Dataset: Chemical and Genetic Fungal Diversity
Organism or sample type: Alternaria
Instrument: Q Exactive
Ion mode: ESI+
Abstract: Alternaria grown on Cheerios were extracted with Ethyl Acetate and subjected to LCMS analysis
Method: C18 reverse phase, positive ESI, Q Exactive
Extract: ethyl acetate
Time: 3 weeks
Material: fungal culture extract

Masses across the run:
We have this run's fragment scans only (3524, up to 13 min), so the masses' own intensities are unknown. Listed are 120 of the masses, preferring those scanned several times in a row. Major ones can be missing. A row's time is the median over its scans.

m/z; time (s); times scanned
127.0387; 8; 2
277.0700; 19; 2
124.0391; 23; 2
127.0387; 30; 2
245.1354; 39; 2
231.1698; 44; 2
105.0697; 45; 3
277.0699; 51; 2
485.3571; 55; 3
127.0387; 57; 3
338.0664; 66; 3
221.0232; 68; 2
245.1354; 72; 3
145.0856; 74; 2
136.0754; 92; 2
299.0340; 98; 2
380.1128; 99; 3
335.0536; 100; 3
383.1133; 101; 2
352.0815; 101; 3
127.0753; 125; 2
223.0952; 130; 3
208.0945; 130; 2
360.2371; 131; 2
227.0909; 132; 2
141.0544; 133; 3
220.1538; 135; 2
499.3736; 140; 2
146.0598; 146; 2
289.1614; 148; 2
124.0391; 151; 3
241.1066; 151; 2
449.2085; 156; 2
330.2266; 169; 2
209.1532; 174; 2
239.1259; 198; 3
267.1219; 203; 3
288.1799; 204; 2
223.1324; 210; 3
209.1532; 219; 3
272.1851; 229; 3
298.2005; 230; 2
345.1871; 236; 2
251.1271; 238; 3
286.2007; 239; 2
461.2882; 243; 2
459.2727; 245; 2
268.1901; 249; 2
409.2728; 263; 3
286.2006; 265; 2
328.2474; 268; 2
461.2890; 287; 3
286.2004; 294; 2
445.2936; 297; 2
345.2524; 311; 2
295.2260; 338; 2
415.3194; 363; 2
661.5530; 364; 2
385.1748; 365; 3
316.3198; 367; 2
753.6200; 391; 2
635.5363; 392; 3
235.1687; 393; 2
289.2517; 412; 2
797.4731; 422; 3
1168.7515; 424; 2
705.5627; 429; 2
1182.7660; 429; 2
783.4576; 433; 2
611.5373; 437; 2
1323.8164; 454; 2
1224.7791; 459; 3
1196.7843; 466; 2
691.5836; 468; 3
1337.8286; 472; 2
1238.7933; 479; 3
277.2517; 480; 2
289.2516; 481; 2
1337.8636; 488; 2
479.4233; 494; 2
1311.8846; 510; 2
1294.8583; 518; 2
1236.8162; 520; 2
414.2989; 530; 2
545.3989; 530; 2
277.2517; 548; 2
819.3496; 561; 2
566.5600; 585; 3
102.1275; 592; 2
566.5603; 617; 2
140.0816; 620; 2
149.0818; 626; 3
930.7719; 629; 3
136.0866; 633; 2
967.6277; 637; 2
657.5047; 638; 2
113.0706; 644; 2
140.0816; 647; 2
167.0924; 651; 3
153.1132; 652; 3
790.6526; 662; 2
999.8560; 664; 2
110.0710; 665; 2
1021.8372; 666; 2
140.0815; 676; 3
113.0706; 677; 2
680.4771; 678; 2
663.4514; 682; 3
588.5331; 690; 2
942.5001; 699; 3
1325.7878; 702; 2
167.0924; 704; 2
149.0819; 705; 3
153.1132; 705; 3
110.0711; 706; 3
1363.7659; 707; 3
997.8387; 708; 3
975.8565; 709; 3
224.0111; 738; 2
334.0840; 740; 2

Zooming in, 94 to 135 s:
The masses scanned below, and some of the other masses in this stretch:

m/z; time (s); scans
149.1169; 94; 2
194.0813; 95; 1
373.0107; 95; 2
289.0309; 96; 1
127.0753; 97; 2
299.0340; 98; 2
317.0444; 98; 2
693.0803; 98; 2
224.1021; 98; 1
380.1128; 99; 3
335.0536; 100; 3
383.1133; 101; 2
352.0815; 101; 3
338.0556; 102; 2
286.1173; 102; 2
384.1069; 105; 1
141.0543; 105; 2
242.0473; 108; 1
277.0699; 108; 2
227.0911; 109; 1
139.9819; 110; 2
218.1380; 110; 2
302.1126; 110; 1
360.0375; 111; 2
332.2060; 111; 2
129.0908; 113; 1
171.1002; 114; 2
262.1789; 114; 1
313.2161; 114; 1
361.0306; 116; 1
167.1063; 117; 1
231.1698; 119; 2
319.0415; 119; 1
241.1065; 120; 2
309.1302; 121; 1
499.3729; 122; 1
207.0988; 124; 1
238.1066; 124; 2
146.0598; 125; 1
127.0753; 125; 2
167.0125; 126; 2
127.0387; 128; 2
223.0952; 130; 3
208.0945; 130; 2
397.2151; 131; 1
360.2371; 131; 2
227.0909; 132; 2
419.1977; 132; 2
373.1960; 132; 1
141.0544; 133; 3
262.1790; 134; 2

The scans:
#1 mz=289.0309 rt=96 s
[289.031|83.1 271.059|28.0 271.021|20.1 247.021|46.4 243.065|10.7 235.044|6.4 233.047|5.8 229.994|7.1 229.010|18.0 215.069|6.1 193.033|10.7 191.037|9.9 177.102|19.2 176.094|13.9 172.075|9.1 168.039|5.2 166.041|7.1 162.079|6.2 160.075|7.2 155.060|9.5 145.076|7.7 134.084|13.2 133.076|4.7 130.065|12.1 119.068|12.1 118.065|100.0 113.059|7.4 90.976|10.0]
Precursor loses H2O to 271.021, C2H2O to 247.021, C2H4O2 to 229.010. Tentative formulas, best first: C10H13N2O4S2+ 0.13. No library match.

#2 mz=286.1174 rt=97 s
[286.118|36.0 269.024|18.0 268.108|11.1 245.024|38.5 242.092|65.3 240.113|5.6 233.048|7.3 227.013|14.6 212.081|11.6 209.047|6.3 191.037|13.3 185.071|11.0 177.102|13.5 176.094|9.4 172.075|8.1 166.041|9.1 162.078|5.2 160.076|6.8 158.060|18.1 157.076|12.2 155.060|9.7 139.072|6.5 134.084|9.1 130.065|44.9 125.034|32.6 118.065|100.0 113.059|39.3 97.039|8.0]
Ion formula probably C15H16N3O3+.
Annotated peaks: m/z 286.118 C15H16N3O3+ precursor; m/z 268.108 C15H14N3O2+ loss of H2O; m/z 242.092 C13H12N3O2+ loss of C2H4O; m/z 240.113 C14H14N3O+ loss of CH2O2; m/z 212.081 C12H10N3O+ loss of C3H6O2; m/z 185.071 C11H9N2O+ loss of C4H7NO2; m/z 177.102 C10H13N2O+ loss of C5H3NO2; m/z 172.075 C11H10NO+ loss of C4H6N2O2; m/z 160.076 C10H10NO+ loss of C5H6N2O2; m/z 158.060 C10H8NO+ loss of C5H8N2O2; m/z 157.076 C10H9N2+ loss of C5H7NO3; m/z 155.060 C10H7N2+ loss of C5H9NO3; m/z 130.065 C9H8N+ loss of C6H8N2O3; m/z 125.034 C5H5N2O2+ loss of C10H11NO; m/z 118.065 C8H8N+ loss of C7H8N2O3; m/z 113.059 C6H9O2+ loss of C9H7N3O; m/z 97.039 C4H5N2O+ loss of C11H11NO2

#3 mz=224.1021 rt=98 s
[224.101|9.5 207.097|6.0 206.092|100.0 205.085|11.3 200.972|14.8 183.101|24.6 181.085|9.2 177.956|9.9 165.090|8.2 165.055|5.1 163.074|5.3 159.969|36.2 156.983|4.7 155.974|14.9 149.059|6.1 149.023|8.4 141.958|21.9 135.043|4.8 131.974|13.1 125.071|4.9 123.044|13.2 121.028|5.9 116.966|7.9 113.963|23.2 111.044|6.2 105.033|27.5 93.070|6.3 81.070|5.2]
Ion C10H14N3O3+, likely [M+H]+ of C10H13N3O3; structure open.
Annotated peaks: m/z 224.101 C10H14N3O3+ precursor; m/z 206.092 C10H12N3O2+ loss of H2O; m/z 205.085 C10H11N3O2+•; m/z 165.055 C9H9O3+ loss of CH5N3; m/z 149.059 C9H9O2+ loss of CH5N3O; m/z 149.023 C8H5O3+ loss of C2H9N3; m/z 135.043 C8H7O2+ loss of C2H7N3O; m/z 125.071 C6H9N2O+ loss of C4H5NO2; m/z 123.044 C7H7O2+ loss of C3H7N3O; m/z 121.028 C7H5O2+ loss of C3H9N3O; m/z 111.044 C6H7O2+ loss of C4H7N3O; m/z 105.033 C7H5O+ loss of C3H9N3O2; m/z 93.070 C7H9+ loss of C3H5N3O3; m/z 81.070 C6H9+ loss of C4H5N3O3

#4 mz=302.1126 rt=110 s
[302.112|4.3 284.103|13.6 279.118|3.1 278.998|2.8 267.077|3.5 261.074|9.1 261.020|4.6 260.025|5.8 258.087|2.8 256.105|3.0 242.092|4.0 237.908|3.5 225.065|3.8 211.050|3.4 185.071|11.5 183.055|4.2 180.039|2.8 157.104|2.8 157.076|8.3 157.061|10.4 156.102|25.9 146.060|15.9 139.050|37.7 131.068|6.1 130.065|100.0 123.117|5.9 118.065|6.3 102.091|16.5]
Ion C15H16N3O4+, likely [M+H]+ of C15H15N3O4; structure open.
Annotated peaks: m/z 302.112 C15H16N3O4+ precursor; m/z 284.103 C15H14N3O3+ loss of H2O; m/z 185.071 C11H9N2O+ loss of C4H7NO3; m/z 183.055 C11H7N2O+ loss of C4H9NO3; m/z 157.076 C10H9N2+ loss of C5H7NO4; m/z 157.061 C6H9N2O3+ loss of C9H7NO; m/z 146.060 C9H8NO+ loss of C6H8N2O3; m/z 139.050 C6H7N2O2+ loss of C9H9NO2; m/z 130.065 C9H8N+ loss of C6H8N2O4; m/z 118.065 C8H8N+ loss of C7H8N2O4

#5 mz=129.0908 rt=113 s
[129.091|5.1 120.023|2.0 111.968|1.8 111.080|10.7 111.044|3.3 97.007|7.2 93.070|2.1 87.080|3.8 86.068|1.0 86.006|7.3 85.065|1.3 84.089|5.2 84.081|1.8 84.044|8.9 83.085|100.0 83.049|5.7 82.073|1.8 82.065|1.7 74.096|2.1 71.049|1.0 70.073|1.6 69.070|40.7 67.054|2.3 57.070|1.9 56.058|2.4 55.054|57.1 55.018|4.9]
Ion C7H13O2+, likely [M+H]+ of C7H12O2; structure open. Class: Lactones.
Annotated peaks: m/z 129.091 C7H13O2+ precursor; m/z 111.080 C7H11O+ loss of H2O; m/z 83.085 C6H11+ loss of CH2O2; m/z 83.049 C5H7O+ loss of C2H6O; m/z 69.070 C5H9+ loss of C2H4O2; m/z 55.054 C4H7+ loss of C3H6O2; m/z 55.018 C3H3O+ loss of C4H10O
Chance of each structure for C7H12O2 [M+H]+: CCC1CCCC(=O)O1 4%; 4-butan-2-yloxetan-2-one, CCC(C)C1CC(=O)O1 4%; CC1CCC(=O)OC1C 4%; not listed 88%

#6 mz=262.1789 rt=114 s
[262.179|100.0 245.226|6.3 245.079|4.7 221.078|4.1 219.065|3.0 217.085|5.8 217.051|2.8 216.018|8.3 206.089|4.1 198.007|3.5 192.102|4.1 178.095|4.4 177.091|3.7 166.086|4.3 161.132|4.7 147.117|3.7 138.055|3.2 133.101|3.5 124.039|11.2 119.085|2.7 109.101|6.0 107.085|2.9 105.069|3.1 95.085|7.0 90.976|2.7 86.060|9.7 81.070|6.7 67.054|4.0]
Ion formula probably C16H24NO2+. A better scan would help confirm this.
Annotated peaks: m/z 262.179 C16H24NO2+ precursor; m/z 192.102 C11H14NO2+ loss of C5H10; m/z 177.091 C11H13O2+ loss of C5H11N; m/z 166.086 C9H12NO2+ loss of C7H12; m/z 161.132 C12H17+ loss of C4H7NO2; m/z 147.117 C11H15+ loss of C5H9NO2; m/z 138.055 C7H8NO2+ loss of C9H16; m/z 133.101 C10H13+ loss of C6H11NO2; m/z 124.039 C6H6NO2+ loss of C10H18; m/z 119.085 C9H11+ loss of C7H13NO2; m/z 109.101 C8H13+ loss of C8H11NO2; m/z 107.085 C8H11+ loss of C8H13NO2; m/z 105.069 C8H9+ loss of C8H15NO2; m/z 95.085 C7H11+ loss of C9H13NO2; m/z 86.060 C4H8NO+ loss of C12H16O; m/z 81.070 C6H9+ loss of C10H15NO2; m/z 67.054 C5H7+ loss of C11H17NO2

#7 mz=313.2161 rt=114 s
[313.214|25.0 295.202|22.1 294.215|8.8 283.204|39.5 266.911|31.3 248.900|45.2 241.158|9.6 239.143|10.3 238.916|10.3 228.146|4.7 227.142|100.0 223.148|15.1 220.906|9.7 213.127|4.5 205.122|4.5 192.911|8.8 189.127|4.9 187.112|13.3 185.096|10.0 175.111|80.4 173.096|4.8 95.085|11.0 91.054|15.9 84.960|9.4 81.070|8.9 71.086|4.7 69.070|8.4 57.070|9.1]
Ion formula probably C21H29O2+.
Annotated peaks: m/z 313.214 C21H29O2+ precursor; m/z 283.204 C20H27O+ loss of CH2O; m/z 241.158 C17H21O+ loss of C4H8O; m/z 239.143 C17H19O+ loss of C4H10O; m/z 227.142 C16H19O+ loss of C5H10O; m/z 223.148 C17H19+ loss of C4H10O2; m/z 213.127 C15H17O+ loss of C6H12O; m/z 205.122 C13H17O2+ loss of C8H12; m/z 189.127 C13H17O+ loss of C8H12O; m/z 187.112 C13H15O+ loss of C8H14O; m/z 185.096 C13H13O+ loss of C8H16O; m/z 175.111 C12H15O+ loss of C9H14O; m/z 173.096 C12H13O+ loss of C9H16O; m/z 95.085 C7H11+; m/z 91.054 C7H7+; m/z 81.070 C6H9+; m/z 71.086 C5H11+; m/z 69.070 C5H9+; m/z 57.070 C4H9+

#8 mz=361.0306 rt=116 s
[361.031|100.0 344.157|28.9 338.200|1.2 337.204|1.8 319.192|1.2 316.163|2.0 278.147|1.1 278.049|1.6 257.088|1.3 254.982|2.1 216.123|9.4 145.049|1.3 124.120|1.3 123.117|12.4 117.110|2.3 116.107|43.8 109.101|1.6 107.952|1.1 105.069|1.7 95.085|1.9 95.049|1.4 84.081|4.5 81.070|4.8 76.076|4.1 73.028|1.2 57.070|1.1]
Low-mass fragments fit 116.107 C6H14NO+, 84.081 C5H10N+, 81.070 C6H9+, 76.076 C3H10NO+. No confident formula. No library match.

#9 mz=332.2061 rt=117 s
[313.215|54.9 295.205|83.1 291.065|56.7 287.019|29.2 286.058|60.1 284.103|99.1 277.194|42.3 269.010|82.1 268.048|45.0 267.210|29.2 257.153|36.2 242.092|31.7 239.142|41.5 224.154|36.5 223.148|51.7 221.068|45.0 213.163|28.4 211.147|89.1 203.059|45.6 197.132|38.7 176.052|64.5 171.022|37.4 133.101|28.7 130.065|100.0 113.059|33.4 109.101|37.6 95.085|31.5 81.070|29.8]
Ion formula probably C16H30NO6+. A better scan would help confirm this. Some main peaks are unassigned, so the spectrum may be mixed.

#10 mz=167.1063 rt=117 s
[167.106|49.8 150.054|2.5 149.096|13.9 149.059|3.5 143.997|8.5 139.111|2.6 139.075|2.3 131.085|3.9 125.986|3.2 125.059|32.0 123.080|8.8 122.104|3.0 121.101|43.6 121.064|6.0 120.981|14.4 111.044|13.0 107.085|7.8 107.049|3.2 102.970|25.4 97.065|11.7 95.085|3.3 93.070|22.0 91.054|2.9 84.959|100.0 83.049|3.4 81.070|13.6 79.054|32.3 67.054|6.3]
Ion C10H15O2+, likely [M+H]+ of C10H14O2; structure open.
Annotated peaks: m/z 167.106 C10H15O2+ precursor; m/z 149.096 C10H13O+ loss of H2O; m/z 125.059 C7H9O2+ loss of C3H6; m/z 123.080 C8H11O+ loss of C2H4O; m/z 121.064 C8H9O+ loss of C2H6O; m/z 111.044 C6H7O2+ loss of C4H8; m/z 107.085 C8H11+ loss of C2H4O2; m/z 97.065 C6H9O+ loss of C4H6O; m/z 93.070 C7H9+ loss of C3H6O2; m/z 81.070 C6H9+ loss of C4H6O2; m/z 79.054 C6H7+ loss of C4H8O2; m/z 67.054 C5H7+ loss of C5H8O2
Chance of each structure for C10H14O2 [M+H]+: Perillic acid, C=C(C)C1CC=C(C(=O)O)CC1 20%; myrtenic acid, CC1(C)C2CC=C(C(=O)O)C1C2 6%; not listed 74%

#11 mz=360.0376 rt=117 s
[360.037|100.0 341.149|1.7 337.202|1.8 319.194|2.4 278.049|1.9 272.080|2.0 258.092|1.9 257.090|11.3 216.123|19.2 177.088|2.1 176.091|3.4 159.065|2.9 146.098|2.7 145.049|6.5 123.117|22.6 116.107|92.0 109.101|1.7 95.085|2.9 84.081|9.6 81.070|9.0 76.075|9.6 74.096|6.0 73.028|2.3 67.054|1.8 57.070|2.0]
Low-mass fragments fit 145.049 C6H9O4+, 116.107 C6H14NO+, 84.081 C5H10N+, 81.070 C6H9+, 76.075 C3H10NO+, 74.096 C4H12N+. No confident formula. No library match.

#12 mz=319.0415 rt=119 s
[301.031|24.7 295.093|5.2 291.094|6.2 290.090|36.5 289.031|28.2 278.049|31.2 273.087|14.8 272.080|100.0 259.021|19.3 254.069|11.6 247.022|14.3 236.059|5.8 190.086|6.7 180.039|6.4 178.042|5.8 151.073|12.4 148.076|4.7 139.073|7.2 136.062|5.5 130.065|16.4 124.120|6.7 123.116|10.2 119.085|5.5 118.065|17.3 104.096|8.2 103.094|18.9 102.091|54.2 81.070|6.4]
Precursor loses H2O to 301.031, CH2O to 289.031, C2H4O2 to 259.021. Low-mass fragments fit 136.062 C5H6N5+, 118.065 C8H8N+, 102.091 C5H12NO+, 81.070 C6H9+. No confident formula. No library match.

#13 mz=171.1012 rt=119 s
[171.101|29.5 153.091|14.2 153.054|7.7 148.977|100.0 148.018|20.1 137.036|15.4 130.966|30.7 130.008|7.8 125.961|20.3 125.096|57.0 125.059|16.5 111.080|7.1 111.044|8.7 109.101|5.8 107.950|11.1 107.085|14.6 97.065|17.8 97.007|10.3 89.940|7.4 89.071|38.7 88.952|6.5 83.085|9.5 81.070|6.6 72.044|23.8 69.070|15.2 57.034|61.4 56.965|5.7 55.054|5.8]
Ion C9H15O3+, likely [M+H]+ of C9H14O3; structure open.

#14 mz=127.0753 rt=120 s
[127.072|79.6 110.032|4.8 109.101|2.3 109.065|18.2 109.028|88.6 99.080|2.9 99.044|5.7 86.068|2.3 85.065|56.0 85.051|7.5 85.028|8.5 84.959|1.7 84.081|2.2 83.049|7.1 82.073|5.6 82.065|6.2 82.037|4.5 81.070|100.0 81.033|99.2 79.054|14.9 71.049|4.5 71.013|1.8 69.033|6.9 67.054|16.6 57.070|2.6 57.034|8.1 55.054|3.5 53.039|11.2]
Precursor loses H2O to 109.065, C2H2O to 85.065, CH2O2 to 81.070, C2H6O to 81.033. Low-mass fragments fit 109.065 C7H9O+, 99.044 C5H7O2+, 85.065 C5H9O+, 85.028 C4H5O2+, 83.049 C5H7O+, 82.065 C5H8N+, 81.070 C6H9+, 81.033 C5H5O+, 79.054 C6H7+, 69.033 C4H5O+, 67.054 C5H7+, 57.034 C3H5O+, 53.039 C4H5+. No confident formula. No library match.

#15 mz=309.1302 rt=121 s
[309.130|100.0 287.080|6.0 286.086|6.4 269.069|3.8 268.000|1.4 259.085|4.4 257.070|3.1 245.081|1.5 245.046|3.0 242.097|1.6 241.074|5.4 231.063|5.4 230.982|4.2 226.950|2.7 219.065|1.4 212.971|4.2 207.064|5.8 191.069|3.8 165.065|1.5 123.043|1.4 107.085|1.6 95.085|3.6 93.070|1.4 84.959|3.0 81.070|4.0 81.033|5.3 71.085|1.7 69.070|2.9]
Low-mass fragments fit 123.043 C7H7O2+, 107.085 C8H11+, 95.085 C7H11+, 93.070 C7H9+, 81.070 C6H9+, 81.033 C5H5O+, 71.085 C5H11+, 69.070 C5H9+. No confident formula. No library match.

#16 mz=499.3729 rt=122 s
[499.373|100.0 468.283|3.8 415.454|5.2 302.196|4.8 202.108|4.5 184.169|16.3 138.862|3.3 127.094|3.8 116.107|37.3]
Ion formula probably C27H51N2O6+.
Annotated peaks: m/z 499.373 C27H51N2O6+ precursor; m/z 302.196 C15H28NO5+ loss of C12H23NO; m/z 184.169 C11H22NO+; m/z 116.107 C6H14NO+
Chance of each structure for C27H50N2O6 [M+H]+: CCCON1C(C(C)C)CC(OC(=O)CC(=O)OC2CC(C(C)C)N(OC)C(C)(C)C2)CC1(C)C 12%; CCCON1C(C)(C)CC(OC(=O)CC(=O)OC2CC(C)(C)N(OCCC)C(C)(C)C2)CC1(C)C 8%; CC1(C)CC(OC(=O)CCCC(=O)OC2CC(C)(C)N(CCO)C(C)(C)C2)CC(C)(C)N1CCO (in silico) 3%; not listed 77%

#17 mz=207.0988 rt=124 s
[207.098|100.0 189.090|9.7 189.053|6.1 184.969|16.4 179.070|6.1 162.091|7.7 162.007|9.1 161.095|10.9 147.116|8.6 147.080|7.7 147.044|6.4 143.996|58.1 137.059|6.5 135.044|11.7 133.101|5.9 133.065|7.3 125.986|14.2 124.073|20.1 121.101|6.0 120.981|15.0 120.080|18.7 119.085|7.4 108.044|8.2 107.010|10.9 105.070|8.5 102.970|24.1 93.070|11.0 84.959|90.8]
Low-mass fragments fit 93.070 C7H9+. No confident formula. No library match.

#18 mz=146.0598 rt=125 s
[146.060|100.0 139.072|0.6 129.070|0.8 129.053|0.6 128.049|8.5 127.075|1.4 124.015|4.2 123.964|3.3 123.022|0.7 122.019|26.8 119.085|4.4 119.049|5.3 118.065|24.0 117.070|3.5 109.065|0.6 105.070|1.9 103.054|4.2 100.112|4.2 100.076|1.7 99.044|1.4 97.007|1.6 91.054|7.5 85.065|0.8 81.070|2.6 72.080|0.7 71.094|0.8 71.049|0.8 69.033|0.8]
Ion formula probably C9H8NO+.
Annotated peaks: m/z 146.060 C9H8NO+ precursor; m/z 128.049 C9H6N+ loss of H2O; m/z 119.049 C8H7O+ loss of HCN; m/z 118.065 C8H8N+ loss of CO; m/z 103.054 C8H7+ loss of HNCO; m/z 91.054 C7H7+ loss of C2HNO

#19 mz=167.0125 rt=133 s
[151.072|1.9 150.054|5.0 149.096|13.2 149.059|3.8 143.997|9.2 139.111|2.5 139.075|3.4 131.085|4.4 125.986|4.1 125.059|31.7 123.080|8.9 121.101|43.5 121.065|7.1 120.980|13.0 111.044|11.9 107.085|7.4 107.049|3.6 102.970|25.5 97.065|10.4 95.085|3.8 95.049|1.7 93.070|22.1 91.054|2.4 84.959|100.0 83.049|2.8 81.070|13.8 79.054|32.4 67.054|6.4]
Reads as calcium adduct ion (CaC5H7N2O2+). A better scan would help confirm this.

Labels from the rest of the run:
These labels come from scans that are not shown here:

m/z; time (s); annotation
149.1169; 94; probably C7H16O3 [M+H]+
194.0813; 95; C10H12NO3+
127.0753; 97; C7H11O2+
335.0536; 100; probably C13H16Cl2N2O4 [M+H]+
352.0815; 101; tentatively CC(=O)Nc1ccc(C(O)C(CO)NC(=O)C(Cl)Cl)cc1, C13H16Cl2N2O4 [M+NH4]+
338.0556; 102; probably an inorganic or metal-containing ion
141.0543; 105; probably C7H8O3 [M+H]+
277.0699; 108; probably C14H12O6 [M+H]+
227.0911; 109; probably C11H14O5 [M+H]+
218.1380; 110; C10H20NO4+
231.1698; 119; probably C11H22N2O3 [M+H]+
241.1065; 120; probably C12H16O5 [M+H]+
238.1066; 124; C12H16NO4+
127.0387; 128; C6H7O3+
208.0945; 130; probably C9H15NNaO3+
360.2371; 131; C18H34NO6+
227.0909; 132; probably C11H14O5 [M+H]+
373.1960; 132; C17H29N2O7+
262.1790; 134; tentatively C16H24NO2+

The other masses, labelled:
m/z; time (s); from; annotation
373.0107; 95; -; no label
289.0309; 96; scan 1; no label
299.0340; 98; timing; probably [M+H-2H2O]+ of the molecule that gives 352.0815 (tentatively CC(=O)Nc1ccc(C(O)C(CO)NC(=O)C(Cl)Cl)cc1)
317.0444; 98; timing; probably [M+H-H2O]+ of the molecule that gives 352.0815 (tentatively CC(=O)Nc1ccc(C(O)C(CO)NC(=O)C(Cl)Cl)cc1)
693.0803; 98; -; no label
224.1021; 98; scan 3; probably C10H13N3O3 [M+H]+
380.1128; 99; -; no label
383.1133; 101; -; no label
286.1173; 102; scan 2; tentatively C15H16N3O3+
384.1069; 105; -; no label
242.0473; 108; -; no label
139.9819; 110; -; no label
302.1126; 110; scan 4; probably C15H15N3O4 [M+H]+
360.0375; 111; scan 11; no label
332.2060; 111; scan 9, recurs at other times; tentatively C16H30NO6+ (the spectrum may be mixed) (perhaps background, or a peak's tail)
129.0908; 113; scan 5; probably C7H12O2 [M+H]+
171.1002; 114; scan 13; probably C9H14O3 [M+H]+
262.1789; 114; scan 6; tentatively C16H24NO2+
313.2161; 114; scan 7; tentatively C21H29O2+
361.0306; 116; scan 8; no label
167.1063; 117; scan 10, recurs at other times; probably C10H14O2 [M+H]+ (perhaps background, or a peak's tail)
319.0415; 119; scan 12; no label
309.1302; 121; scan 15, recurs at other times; no label (perhaps background, or a peak's tail)
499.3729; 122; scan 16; tentatively C27H51N2O6+
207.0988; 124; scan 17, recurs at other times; no label (perhaps background, or a peak's tail)
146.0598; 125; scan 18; tentatively C9H8NO+
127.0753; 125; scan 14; no label
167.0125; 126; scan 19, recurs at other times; probably a calcium adduct ion (perhaps background, or a peak's tail)
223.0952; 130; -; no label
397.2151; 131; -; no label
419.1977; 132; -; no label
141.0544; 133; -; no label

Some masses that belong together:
- At 101 s, 3 masses probably come from one molecule, tentatively CC(=O)Nc1ccc(C(O)C(CO)NC(=O)C(Cl)Cl)cc1 (C13H16Cl2N2O4): 352.0815 [M+NH4]+, 317.0444 [M+H-H2O]+ and 299.0340 [M+H-2H2O]+.